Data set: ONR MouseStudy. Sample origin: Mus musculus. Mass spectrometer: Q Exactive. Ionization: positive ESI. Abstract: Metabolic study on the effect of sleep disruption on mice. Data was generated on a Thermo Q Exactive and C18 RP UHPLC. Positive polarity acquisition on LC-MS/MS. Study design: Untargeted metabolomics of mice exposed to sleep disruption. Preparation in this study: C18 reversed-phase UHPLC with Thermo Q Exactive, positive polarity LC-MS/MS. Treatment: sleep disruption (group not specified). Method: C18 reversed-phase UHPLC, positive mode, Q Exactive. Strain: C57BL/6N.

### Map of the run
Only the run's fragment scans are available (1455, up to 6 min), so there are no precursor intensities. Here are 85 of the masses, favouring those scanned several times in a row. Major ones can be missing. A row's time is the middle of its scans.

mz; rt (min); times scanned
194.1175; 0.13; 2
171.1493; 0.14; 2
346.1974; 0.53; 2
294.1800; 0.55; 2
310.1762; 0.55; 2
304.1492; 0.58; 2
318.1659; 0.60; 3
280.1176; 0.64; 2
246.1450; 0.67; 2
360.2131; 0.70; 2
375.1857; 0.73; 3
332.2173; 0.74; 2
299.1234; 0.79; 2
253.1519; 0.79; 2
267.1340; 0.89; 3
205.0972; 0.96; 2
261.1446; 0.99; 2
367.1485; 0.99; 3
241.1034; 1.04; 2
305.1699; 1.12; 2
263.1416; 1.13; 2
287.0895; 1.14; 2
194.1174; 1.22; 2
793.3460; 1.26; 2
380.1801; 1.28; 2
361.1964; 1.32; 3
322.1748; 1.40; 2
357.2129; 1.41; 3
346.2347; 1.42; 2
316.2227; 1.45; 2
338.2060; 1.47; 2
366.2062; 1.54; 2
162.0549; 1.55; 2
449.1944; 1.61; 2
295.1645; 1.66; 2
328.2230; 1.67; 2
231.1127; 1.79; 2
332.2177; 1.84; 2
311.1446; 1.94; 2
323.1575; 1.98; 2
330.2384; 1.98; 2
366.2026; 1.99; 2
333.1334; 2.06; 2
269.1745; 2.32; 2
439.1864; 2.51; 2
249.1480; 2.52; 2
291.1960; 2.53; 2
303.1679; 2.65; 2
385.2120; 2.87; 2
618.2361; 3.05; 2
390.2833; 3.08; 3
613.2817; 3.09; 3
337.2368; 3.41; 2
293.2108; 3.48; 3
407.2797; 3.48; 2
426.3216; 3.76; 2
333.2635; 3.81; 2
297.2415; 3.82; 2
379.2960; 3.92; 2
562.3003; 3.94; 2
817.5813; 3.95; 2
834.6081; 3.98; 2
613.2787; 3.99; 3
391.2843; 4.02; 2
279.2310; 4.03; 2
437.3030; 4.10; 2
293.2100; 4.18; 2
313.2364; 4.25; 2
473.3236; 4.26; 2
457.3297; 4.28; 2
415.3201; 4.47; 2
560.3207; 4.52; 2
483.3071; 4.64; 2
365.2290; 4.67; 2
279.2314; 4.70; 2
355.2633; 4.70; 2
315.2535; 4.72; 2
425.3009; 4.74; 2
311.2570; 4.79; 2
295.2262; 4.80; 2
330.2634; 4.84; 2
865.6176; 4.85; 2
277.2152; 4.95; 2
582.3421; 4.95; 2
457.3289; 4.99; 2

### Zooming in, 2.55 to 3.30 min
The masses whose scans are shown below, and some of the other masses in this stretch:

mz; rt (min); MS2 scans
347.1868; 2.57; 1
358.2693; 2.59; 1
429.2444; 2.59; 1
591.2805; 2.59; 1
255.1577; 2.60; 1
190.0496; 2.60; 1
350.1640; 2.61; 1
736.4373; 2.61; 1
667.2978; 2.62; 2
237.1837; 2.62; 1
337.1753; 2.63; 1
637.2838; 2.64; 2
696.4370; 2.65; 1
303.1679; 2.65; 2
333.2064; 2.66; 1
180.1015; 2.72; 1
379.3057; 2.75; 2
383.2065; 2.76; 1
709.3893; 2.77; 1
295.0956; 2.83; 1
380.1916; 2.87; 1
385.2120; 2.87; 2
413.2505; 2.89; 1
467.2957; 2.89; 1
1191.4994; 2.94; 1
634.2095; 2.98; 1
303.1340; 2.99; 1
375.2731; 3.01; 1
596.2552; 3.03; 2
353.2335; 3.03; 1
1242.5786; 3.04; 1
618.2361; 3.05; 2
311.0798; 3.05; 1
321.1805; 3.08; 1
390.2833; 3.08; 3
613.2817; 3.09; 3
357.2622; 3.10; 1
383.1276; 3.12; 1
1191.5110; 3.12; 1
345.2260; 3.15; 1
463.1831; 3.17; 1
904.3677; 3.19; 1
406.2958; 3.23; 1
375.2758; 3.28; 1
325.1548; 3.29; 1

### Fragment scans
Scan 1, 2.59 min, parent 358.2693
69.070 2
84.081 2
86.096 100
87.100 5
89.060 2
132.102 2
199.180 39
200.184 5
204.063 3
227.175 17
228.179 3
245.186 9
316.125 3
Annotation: C18H36N3O4+; most likely C18H35N3O4 as [M+H]+. No structure assigned.
Candidates for C18H35N3O4 [M+H]+, with the chance of each:
- Leu-leu-leu, CC(C)CC(N)C(=O)NC(CC(C)C)C(=O)NC(CC(C)C)C(=O)O, p=15%
- Ile-Ile-Ile, CCC(C)C(N)C(=O)NC(C(=O)NC(C(=O)O)C(C)CC)C(C)CC, p=4%
- not listed, p=81%
Assigned peaks:
- 86.096 = C5H12N+
- 199.180 = C11H23N2O+ (loss of C7H13NO3)
- 227.175 = C12H23N2O2+ (loss of C6H13NO2)
- 245.186 = C12H25N2O3+ (loss of C6H11NO)

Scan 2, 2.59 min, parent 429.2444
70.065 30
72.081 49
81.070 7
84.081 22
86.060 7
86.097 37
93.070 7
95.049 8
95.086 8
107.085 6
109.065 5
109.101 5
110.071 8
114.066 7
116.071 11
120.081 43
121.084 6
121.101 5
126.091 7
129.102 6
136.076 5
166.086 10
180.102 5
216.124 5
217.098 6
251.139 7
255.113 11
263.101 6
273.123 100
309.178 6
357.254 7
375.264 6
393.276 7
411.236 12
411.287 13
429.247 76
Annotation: Neutral losses: H2O to 411.236. Low-mass fragments fit 120.081 C8H10N+, 116.071 C5H10NO2+, 109.101 C8H13+, 107.085 C8H11+, 95.086 C7H11+, 93.070 C7H9+, 86.097 C5H12N+, 86.060 C4H8NO+, 84.081 C5H10N+, 81.070 C6H9+, 72.081 C4H10N+, 70.065 C4H8N+. Commonly read as 120.081 (phenylalanine immonium), 86.097 (leucine or isoleucine immonium), 84.081 (lysine or pipecolate immonium), though other structures fit. Formula: undetermined. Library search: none.

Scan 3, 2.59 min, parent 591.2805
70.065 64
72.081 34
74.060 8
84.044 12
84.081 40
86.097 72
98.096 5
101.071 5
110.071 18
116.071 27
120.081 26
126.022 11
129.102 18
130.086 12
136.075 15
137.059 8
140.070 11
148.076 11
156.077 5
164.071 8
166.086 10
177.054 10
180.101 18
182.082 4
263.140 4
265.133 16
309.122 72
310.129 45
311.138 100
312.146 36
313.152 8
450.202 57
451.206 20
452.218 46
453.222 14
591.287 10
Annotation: Low-mass fragments fit 120.081 C8H10N+, 116.071 C5H10NO2+, 86.097 C5H12N+, 84.081 C5H10N+, 84.044 C4H6NO+, 74.060 C3H8NO+, 72.081 C4H10N+, 70.065 C4H8N+. Commonly read as 120.081 (phenylalanine immonium), 86.097 (leucine or isoleucine immonium), 84.081 (lysine or pipecolate immonium), though other structures fit. Formula: undetermined. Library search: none.

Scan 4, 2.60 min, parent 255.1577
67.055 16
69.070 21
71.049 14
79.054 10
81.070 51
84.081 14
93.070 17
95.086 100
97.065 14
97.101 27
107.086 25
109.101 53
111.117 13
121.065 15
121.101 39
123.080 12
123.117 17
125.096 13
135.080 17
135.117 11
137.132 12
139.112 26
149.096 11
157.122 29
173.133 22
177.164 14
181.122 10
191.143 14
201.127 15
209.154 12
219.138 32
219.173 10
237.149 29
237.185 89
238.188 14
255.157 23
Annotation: Neutral losses: 3 H2O to 201.127, C5H8O4 to 123.117. Low-mass fragments fit 137.132 C10H17+, 135.117 C10H15+, 123.117 C9H15+, 111.117 C8H15+, 109.101 C8H13+, 107.086 C8H11+, 97.101 C7H13+, 95.086 C7H11+, 93.070 C7H9+, 84.081 C5H10N+, 81.070 C6H9+, 79.054 C6H7+, 71.049 C4H7O+, 69.070 C5H9+, 67.055 C5H7+. Formula: undetermined. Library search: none.

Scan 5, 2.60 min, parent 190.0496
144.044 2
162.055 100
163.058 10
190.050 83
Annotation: [M+H]+ of C10H7NO3; best candidate, uncertain: Kynurenic acid, O=C(O)c1cc(=O)c2ccccc2[nH]1.
Candidates for C10H7NO3 [M+H]+, with the chance of each:
- Kynurenic acid, O=C(O)c1cc(=O)c2ccccc2[nH]1, p=65%
- 8-hydroxy-2-quinolinecarboxylic acid, O=C(O)c1ccc2cccc(O)c2n1, p=5%
- not listed, p=30%
Assigned peaks:
- 162.055 = C9H8NO2+ (loss of CO)
- 190.050 = C10H8NO3+ (precursor)

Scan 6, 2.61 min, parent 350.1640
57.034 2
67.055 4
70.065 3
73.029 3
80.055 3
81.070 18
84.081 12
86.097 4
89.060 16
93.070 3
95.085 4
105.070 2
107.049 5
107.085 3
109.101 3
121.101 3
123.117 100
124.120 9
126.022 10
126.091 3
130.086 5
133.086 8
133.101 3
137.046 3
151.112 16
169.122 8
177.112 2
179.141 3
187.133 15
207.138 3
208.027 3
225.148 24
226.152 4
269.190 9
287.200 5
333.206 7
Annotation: Low-mass fragments fit 123.117 C9H15+, 89.060 C4H9O2+, 84.081 C5H10N+, 81.070 C6H9+. Commonly read as 89.060 (polyethylene glycol unit), though other structures fit. Formula: undetermined. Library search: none.

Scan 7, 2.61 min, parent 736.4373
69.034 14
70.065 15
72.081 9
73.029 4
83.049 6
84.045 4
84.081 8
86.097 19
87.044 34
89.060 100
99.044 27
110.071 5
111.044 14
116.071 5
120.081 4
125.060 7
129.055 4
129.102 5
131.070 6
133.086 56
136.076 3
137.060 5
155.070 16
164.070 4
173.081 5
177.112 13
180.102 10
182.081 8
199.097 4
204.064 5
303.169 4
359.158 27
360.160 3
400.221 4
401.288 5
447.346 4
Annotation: Ion formula probably C32H66NO17+.
Assigned peaks:
- 69.034 = C4H5O+
- 83.049 = C5H7O+
- 87.044 = C4H7O2+
- 89.060 = C4H9O2+
- 99.044 = C5H7O2+
- 111.044 = C6H7O2+
- 125.060 = C7H9O2+
- 131.070 = C6H11O3+
- 137.060 = C8H9O2+
- 155.070 = C8H11O3+
- 173.081 = C8H13O4+
- 177.112 = C8H17O4+
- 180.102 = C10H14NO2+
- 182.081 = C9H12NO3+
- 359.158 = C16H25NO8+•
- 401.288 = C22H41O6+

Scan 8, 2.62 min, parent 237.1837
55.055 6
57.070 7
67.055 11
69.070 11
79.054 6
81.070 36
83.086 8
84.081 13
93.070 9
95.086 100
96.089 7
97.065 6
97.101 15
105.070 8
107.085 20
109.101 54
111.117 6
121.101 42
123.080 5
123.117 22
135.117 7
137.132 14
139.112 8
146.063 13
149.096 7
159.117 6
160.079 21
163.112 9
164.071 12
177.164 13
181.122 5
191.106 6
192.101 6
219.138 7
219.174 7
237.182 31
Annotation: Neutral losses: C2H4O2 to 177.164. Low-mass fragments fit 137.132 C10H17+, 135.117 C10H15+, 123.117 C9H15+, 111.117 C8H15+, 109.101 C8H13+, 107.085 C8H11+, 105.070 C8H9+, 97.101 C7H13+, 95.086 C7H11+, 93.070 C7H9+, 83.086 C6H11+, 81.070 C6H9+, 79.054 C6H7+, 69.070 C5H9+, 67.055 C5H7+, 57.070 C4H9+, 55.055 C4H7+. Formula: undetermined. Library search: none.

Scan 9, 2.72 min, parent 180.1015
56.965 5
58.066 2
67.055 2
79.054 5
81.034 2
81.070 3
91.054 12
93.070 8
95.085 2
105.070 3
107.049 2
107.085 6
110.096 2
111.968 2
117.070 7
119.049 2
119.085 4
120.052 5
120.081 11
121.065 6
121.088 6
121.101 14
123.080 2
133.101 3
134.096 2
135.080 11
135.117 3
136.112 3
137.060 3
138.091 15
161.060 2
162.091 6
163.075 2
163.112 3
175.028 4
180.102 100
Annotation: C10H14NO2+; most likely C10H13NO2 as [M+H]+. No structure assigned.
Assigned peaks:
- 58.066 = C3H8N+ (loss of C7H6O2)
- 67.055 = C5H7+ (loss of C5H7NO2)
- 79.054 = C6H7+ (loss of C4H7NO2)
- 81.034 = C5H5O+ (loss of C5H9NO)
- 81.070 = C6H9+ (loss of C4H5NO2)
- 91.054 = C7H7+ (loss of C3H7NO2)
- 93.070 = C7H9+ (loss of C3H5NO2)
- 95.085 = C7H11+ (loss of C3H3NO2)
- 105.070 = C8H9+ (loss of C2H5NO2)
- 107.049 = C7H7O+ (loss of C3H7NO)
- 107.085 = C8H11+ (loss of C2H3NO2)
- 110.096 = C7H12N+ (loss of C3H2O2)
- 117.070 = C9H9+ (loss of CH5NO2)
- 119.049 = C8H7O+ (loss of C2H7NO)
- 119.085 = C9H11+ (loss of CH3NO2)
- 120.081 = C8H10N+ (loss of C2H4O2)
- 121.065 = C8H9O+ (loss of C2H5NO)
- 123.080 = C8H11O+ (loss of C2H3NO)
- 134.096 = C9H12N+ (loss of CH2O2)
- 135.080 = C9H11O+ (loss of CH3NO)
- 136.112 = C9H14N+ (loss of CO2)
- 137.060 = C8H9O2+ (loss of C2H5N)
- 138.091 = C8H12NO+ (loss of C2H2O)
- 162.091 = C10H12NO+ (loss of H2O)
- 163.075 = C10H11O2+ (loss of NH3)
- 180.102 = C10H14NO2+ (precursor)

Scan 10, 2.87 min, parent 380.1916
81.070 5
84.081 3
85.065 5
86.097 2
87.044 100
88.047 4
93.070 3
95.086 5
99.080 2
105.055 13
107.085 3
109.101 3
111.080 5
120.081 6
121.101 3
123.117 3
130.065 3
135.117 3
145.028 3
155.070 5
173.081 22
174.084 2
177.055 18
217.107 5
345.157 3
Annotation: [M+NH4]+ of C16H26O9; best candidate, uncertain: CC(O)CC(=O)OC(C)CC(=O)OC(C)CC(=O)OC(C)CC(=O)O. Class: Carboxylic acids and derivatives.
Candidates for C16H26O9 [M+NH4]+, with the chance of each:
- CC(O)CC(=O)OC(C)CC(=O)OC(C)CC(=O)OC(C)CC(=O)O, p=61%
- bis(4-ethoxy-4-oxobutan-2-yl) 2-hydroxybutanedioate, CCOC(=O)CC(C)OC(=O)CC(O)C(=O)OC(C)CC(=O)OCC, p=3%
- not listed, p=36%
Assigned peaks:
- 81.070 = C6H9+
- 85.065 = C5H9O+
- 87.044 = C4H7O2+
- 95.086 = C7H11+
- 105.055 = C4H9O3+
- 111.080 = C7H11O+
- 155.070 = C8H11O3+
- 173.081 = C8H13O4+
- 177.055 = C10H9O3+
- 217.107 = C10H17O5+ (loss of C6H13NO4)

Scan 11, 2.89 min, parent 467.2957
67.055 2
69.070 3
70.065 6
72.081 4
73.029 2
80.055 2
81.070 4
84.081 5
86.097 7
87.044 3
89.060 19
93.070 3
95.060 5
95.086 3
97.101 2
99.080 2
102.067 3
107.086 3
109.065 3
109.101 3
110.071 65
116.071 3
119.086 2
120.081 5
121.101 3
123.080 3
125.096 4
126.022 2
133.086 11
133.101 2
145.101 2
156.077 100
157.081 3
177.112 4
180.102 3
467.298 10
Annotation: Low-mass fragments fit 120.081 C8H10N+, 89.060 C4H9O2+, 86.097 C5H12N+, 84.081 C5H10N+, 70.065 C4H8N+. Commonly read as 89.060 (polyethylene glycol unit), though other structures fit. Formula: undetermined. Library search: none.

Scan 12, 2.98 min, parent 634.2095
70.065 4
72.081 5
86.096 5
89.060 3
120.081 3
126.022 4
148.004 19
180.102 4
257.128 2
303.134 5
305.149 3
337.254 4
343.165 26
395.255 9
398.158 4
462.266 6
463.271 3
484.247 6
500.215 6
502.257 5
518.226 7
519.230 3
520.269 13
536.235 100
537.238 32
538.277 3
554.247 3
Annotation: Tentatively 3-Sulfocholyltaurine, CC(CCC(=O)NCCS(=O)(=O)O)C1CCC2C3C(O)CC4CC(OS(=O)(=O)O)CCC4(C)C3CC(O)C12C or a related isomer (C26H45NO10S2, [M+K]+). This ion alone may not settle the call.
Assigned peaks:
- 70.065 = C4H8N+
- 72.081 = C4H10N+
- 86.096 = C5H12N+
- 126.022 = C2H8NO3S+
- 303.134 = C16H24KO3+
- 343.165 = C19H28KO3+
- 395.255 = C21H40KO4+
- 484.247 = C23H43KNO5S+ (loss of C3H2O5S)
- 500.215 = C24H38NO6S2+
- 502.257 = C23H45KNO6S+ (loss of C3O4S)
- 518.226 = C24H40NO7S2+ (loss of C2H5KO3)
- 520.269 = C26H43KNO7+ (loss of H2O3S2)
- 536.235 = C24H42NO8S2+ (loss of C2H3KO2)

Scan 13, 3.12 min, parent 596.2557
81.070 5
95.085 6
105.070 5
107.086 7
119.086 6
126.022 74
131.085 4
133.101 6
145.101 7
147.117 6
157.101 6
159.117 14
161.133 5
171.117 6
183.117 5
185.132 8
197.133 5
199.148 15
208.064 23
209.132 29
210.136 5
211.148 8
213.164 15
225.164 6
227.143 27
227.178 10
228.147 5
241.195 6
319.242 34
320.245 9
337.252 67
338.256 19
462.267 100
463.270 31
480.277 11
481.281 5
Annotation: Appears at about the same time as scan 12, and the two masses fit one molecule, C26H45NO10S2, as [M+K]+ there and [M+H]+ here. Tentatively 3-Sulfocholyltaurine, CC(CCC(=O)NCCS(=O)(=O)O)C1CCC2C3C(O)CC4CC(OS(=O)(=O)O)CCC4(C)C3CC(O)C12C or a related isomer (C26H45NO10S2, [M+H]+). Class: Steroids and steroid derivatives.
Candidates for C26H45NO10S2 [M+H]+, with the chance of each:
- 3-Sulfocholyltaurine, CC(CCC(=O)NCCS(=O)(=O)O)C1CCC2C3C(O)CC4CC(OS(=O)(=O)O)CCC4(C)C3CC(O)C12C, p=40%
- CC(CCC(=O)NCCS(=O)(=O)O)C1CCC2C3C(OS(=O)(=O)O)CC4CC(O)CCC4(C)C3CC(O)C12C, p=13%
- CC(CCC(=O)NCCS(=O)(=O)O)C1CCC2C3C(OS(=O)(=O)O)C(O)C4CC(O)CCC4(C)C3CCC12C, p=6%
- not listed, p=41%
Assigned peaks:
- 81.070 = C6H9+
- 95.085 = C7H11+
- 105.070 = C8H9+
- 107.086 = C8H11+
- 119.086 = C9H11+
- 126.022 = C2H8NO3S+
- 131.085 = C10H11+
- 145.101 = C11H13+
- 147.117 = C11H15+
- 157.101 = C12H13+
- 159.117 = C12H15+
- 161.133 = C12H17+
- 171.117 = C13H15+
- 183.117 = C14H15+
- 185.132 = C14H17+
- 197.133 = C15H17+
- 199.148 = C15H19+
- 208.064 = C7H14NO4S+
- 209.132 = C16H17+
- 211.148 = C16H19+
- 213.164 = C16H21+
- 225.164 = C17H21+
- 227.143 = C16H19O+
- 227.178 = C17H23+
- 241.195 = C18H25+
- 319.242 = C24H31+
- 337.252 = C24H33O+
- 462.267 = C22H40NO9+ (loss of C4H6OS2)

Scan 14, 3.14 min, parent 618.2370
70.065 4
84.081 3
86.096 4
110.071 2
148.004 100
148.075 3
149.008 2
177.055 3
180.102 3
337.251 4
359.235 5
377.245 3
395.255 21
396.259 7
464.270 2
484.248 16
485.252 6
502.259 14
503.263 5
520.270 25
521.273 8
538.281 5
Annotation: Comes out with scan 12, and the two masses fit one molecule, C26H45NO10S2, as [M+K]+ there and [M+Na]+ here. Tentatively 3-Sulfocholyltaurine, CC(CCC(=O)NCCS(=O)(=O)O)C1CCC2C3C(O)CC4CC(OS(=O)(=O)O)CCC4(C)C3CC(O)C12C or a related isomer (C26H45NO10S2, [M+Na]+). Class: Steroids and steroid derivatives.
Candidates for C26H45NO10S2 [M+Na]+, with the chance of each:
- 3-Sulfocholyltaurine, CC(CCC(=O)NCCS(=O)(=O)O)C1CCC2C3C(O)CC4CC(OS(=O)(=O)O)CCC4(C)C3CC(O)C12C, p=14%
- CC(CCC(=O)NCCS(=O)(=O)O)C1CCC2C3C(OS(=O)(=O)O)CC4CC(O)CCC4(C)C3CC(O)C12C, p=9%
- CC(CCC(=O)NCCS(=O)(=O)O)C1CCC2C3C(OS(=O)(=O)O)C(O)C4CC(O)CCC4(C)C3CCC12C, p=7%
- not listed, p=70%
Assigned peaks:
- 86.096 = C5H12N+
- 520.270 = C26H43NNaO6S+ (loss of H2O4S)
- 538.281 = C26H45NNaO7S+ (loss of SO3)

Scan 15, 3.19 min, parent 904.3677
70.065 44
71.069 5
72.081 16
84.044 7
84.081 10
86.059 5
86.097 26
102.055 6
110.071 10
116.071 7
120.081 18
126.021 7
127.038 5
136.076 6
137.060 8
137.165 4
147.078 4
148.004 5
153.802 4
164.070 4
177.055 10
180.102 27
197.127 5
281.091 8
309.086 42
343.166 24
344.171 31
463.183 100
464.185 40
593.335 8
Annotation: Low-mass fragments fit 120.081 C8H10N+, 116.071 C5H10NO2+, 102.055 C4H8NO2+, 86.097 C5H12N+, 84.081 C5H10N+, 84.044 C4H6NO+, 72.081 C4H10N+, 70.065 C4H8N+. Commonly read as 120.081 (phenylalanine immonium), 86.097 (leucine or isoleucine immonium), 70.065 (proline immonium), though other structures fit. Formula: undetermined. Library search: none.

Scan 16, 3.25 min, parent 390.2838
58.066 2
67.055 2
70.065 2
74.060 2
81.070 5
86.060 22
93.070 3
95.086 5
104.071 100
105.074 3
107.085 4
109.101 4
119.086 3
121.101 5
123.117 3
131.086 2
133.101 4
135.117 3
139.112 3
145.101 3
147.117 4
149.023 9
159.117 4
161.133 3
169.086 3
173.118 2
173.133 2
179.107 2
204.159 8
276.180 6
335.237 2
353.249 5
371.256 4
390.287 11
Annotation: Ion formula probably C20H40NO6+. This spectrum alone may not be enough to confirm it.
Assigned peaks:
- 81.070 = C6H9+
- 95.086 = C7H11+
- 107.085 = C8H11+
- 109.101 = C8H13+
- 149.023 = C8H5O3+
- 159.117 = C12H15+
- 204.159 = C10H22NO3+ (loss of C10H18O3)
- 276.180 = C13H26NO5+ (loss of C7H14O)
- 390.287 = C20H40NO6+ (precursor)

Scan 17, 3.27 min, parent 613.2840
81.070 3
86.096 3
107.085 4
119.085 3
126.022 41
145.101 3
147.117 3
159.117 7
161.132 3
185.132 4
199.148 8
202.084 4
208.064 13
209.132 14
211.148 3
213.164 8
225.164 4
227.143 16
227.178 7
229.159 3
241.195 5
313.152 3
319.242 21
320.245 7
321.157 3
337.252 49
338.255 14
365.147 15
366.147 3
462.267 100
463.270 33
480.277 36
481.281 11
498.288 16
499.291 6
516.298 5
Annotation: Tentatively 3-Sulfocholyltaurine, CC(CCC(=O)NCCS(=O)(=O)O)C1CCC2C3C(O)CC4CC(OS(=O)(=O)O)CCC4(C)C3CC(O)C12C or a related isomer (C26H45NO10S2, [M+NH4]+). Class: Steroids and steroid derivatives.
Candidates for C26H45NO10S2 [M+NH4]+, with the chance of each:
- 3-Sulfocholyltaurine, CC(CCC(=O)NCCS(=O)(=O)O)C1CCC2C3C(O)CC4CC(OS(=O)(=O)O)CCC4(C)C3CC(O)C12C, p=28%
- CC(CCC(=O)NCCS(=O)(=O)O)C1CCC2C3C(OS(=O)(=O)O)CC4CC(O)CCC4(C)C3CC(O)C12C, p=14%
- CC(CCC(=O)NCCS(=O)(=O)O)C1CCC2C3C(O)CC4CC(O)CCC4(C)C3CC(OS(=O)(=O)O)C12C (in silico), p=3%
- not listed, p=55%
Assigned peaks:
- 107.085 = C8H11+
- 126.022 = C2H8NO3S+
- 159.117 = C12H15+
- 199.148 = C15H19+
- 208.064 = C7H14NO4S+
- 213.164 = C16H21+
- 227.143 = C16H19O+
- 227.178 = C17H23+
- 241.195 = C18H25+
- 365.147 = C16H29O5S2+
- 462.267 = C22H40NO9+ (loss of C4H9NOS2)
- 480.277 = C22H42NO10+ (loss of C4H7NS2)
- 516.298 = C26H46NO7S+ (loss of H3NO3S)

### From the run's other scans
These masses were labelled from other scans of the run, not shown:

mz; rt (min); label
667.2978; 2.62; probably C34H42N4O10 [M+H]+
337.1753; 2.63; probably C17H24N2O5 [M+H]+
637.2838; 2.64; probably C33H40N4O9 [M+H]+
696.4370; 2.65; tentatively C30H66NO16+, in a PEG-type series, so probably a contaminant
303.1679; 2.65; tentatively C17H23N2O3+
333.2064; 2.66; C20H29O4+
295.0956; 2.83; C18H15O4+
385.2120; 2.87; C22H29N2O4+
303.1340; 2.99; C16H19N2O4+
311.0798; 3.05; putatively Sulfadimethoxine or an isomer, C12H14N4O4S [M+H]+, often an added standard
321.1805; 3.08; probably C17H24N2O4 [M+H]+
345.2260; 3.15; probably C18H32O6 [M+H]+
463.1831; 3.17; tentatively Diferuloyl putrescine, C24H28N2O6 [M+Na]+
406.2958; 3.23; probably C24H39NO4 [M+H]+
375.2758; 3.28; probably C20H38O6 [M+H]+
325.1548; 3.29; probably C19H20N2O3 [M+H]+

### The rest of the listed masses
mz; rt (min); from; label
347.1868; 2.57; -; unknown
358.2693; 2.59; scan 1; probably C18H35N3O4 [M+H]+
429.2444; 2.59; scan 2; unknown
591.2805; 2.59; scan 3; unknown
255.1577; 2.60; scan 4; unknown
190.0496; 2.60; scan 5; tentatively Kynurenic acid, C10H7NO3 [M+H]+
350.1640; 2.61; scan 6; unknown
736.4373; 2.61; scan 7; tentatively C32H66NO17+
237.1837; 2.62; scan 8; unknown
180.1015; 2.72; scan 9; probably C10H13NO2 [M+H]+
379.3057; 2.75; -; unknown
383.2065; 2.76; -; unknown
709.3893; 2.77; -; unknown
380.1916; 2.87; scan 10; tentatively CC(O)CC(=O)OC(C)CC(=O)OC(C)CC(=O)OC(C)CC(=O)O, C16H26O9 [M+NH4]+
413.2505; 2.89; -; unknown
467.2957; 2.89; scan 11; unknown
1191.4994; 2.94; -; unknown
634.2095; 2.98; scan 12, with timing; probably [M+K]+ of the molecule that gives 596.2552 (tentatively 3-Sulfocholyltaurine or an isomer)
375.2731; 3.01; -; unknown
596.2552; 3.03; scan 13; tentatively 3-Sulfocholyltaurine or an isomer, C26H45NO10S2 [M+H]+
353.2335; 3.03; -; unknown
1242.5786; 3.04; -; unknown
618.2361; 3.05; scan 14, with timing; probably [M+Na]+ of the molecule that gives 596.2552 (tentatively 3-Sulfocholyltaurine or an isomer)
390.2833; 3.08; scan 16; tentatively C20H40NO6+
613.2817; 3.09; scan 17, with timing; probably [M+NH4]+ of the molecule that gives 596.2552 (tentatively 3-Sulfocholyltaurine or an isomer)
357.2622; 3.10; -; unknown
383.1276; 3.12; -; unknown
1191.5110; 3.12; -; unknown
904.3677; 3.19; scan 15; unknown

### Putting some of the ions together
- At 3.03 min, 4 masses probably come from one molecule, tentatively 3-Sulfocholyltaurine or an isomer (C26H45NO10S2): 596.2552 [M+H]+, 618.2361 [M+Na]+, 613.2817 [M+NH4]+ and 634.2095 [M+K]+.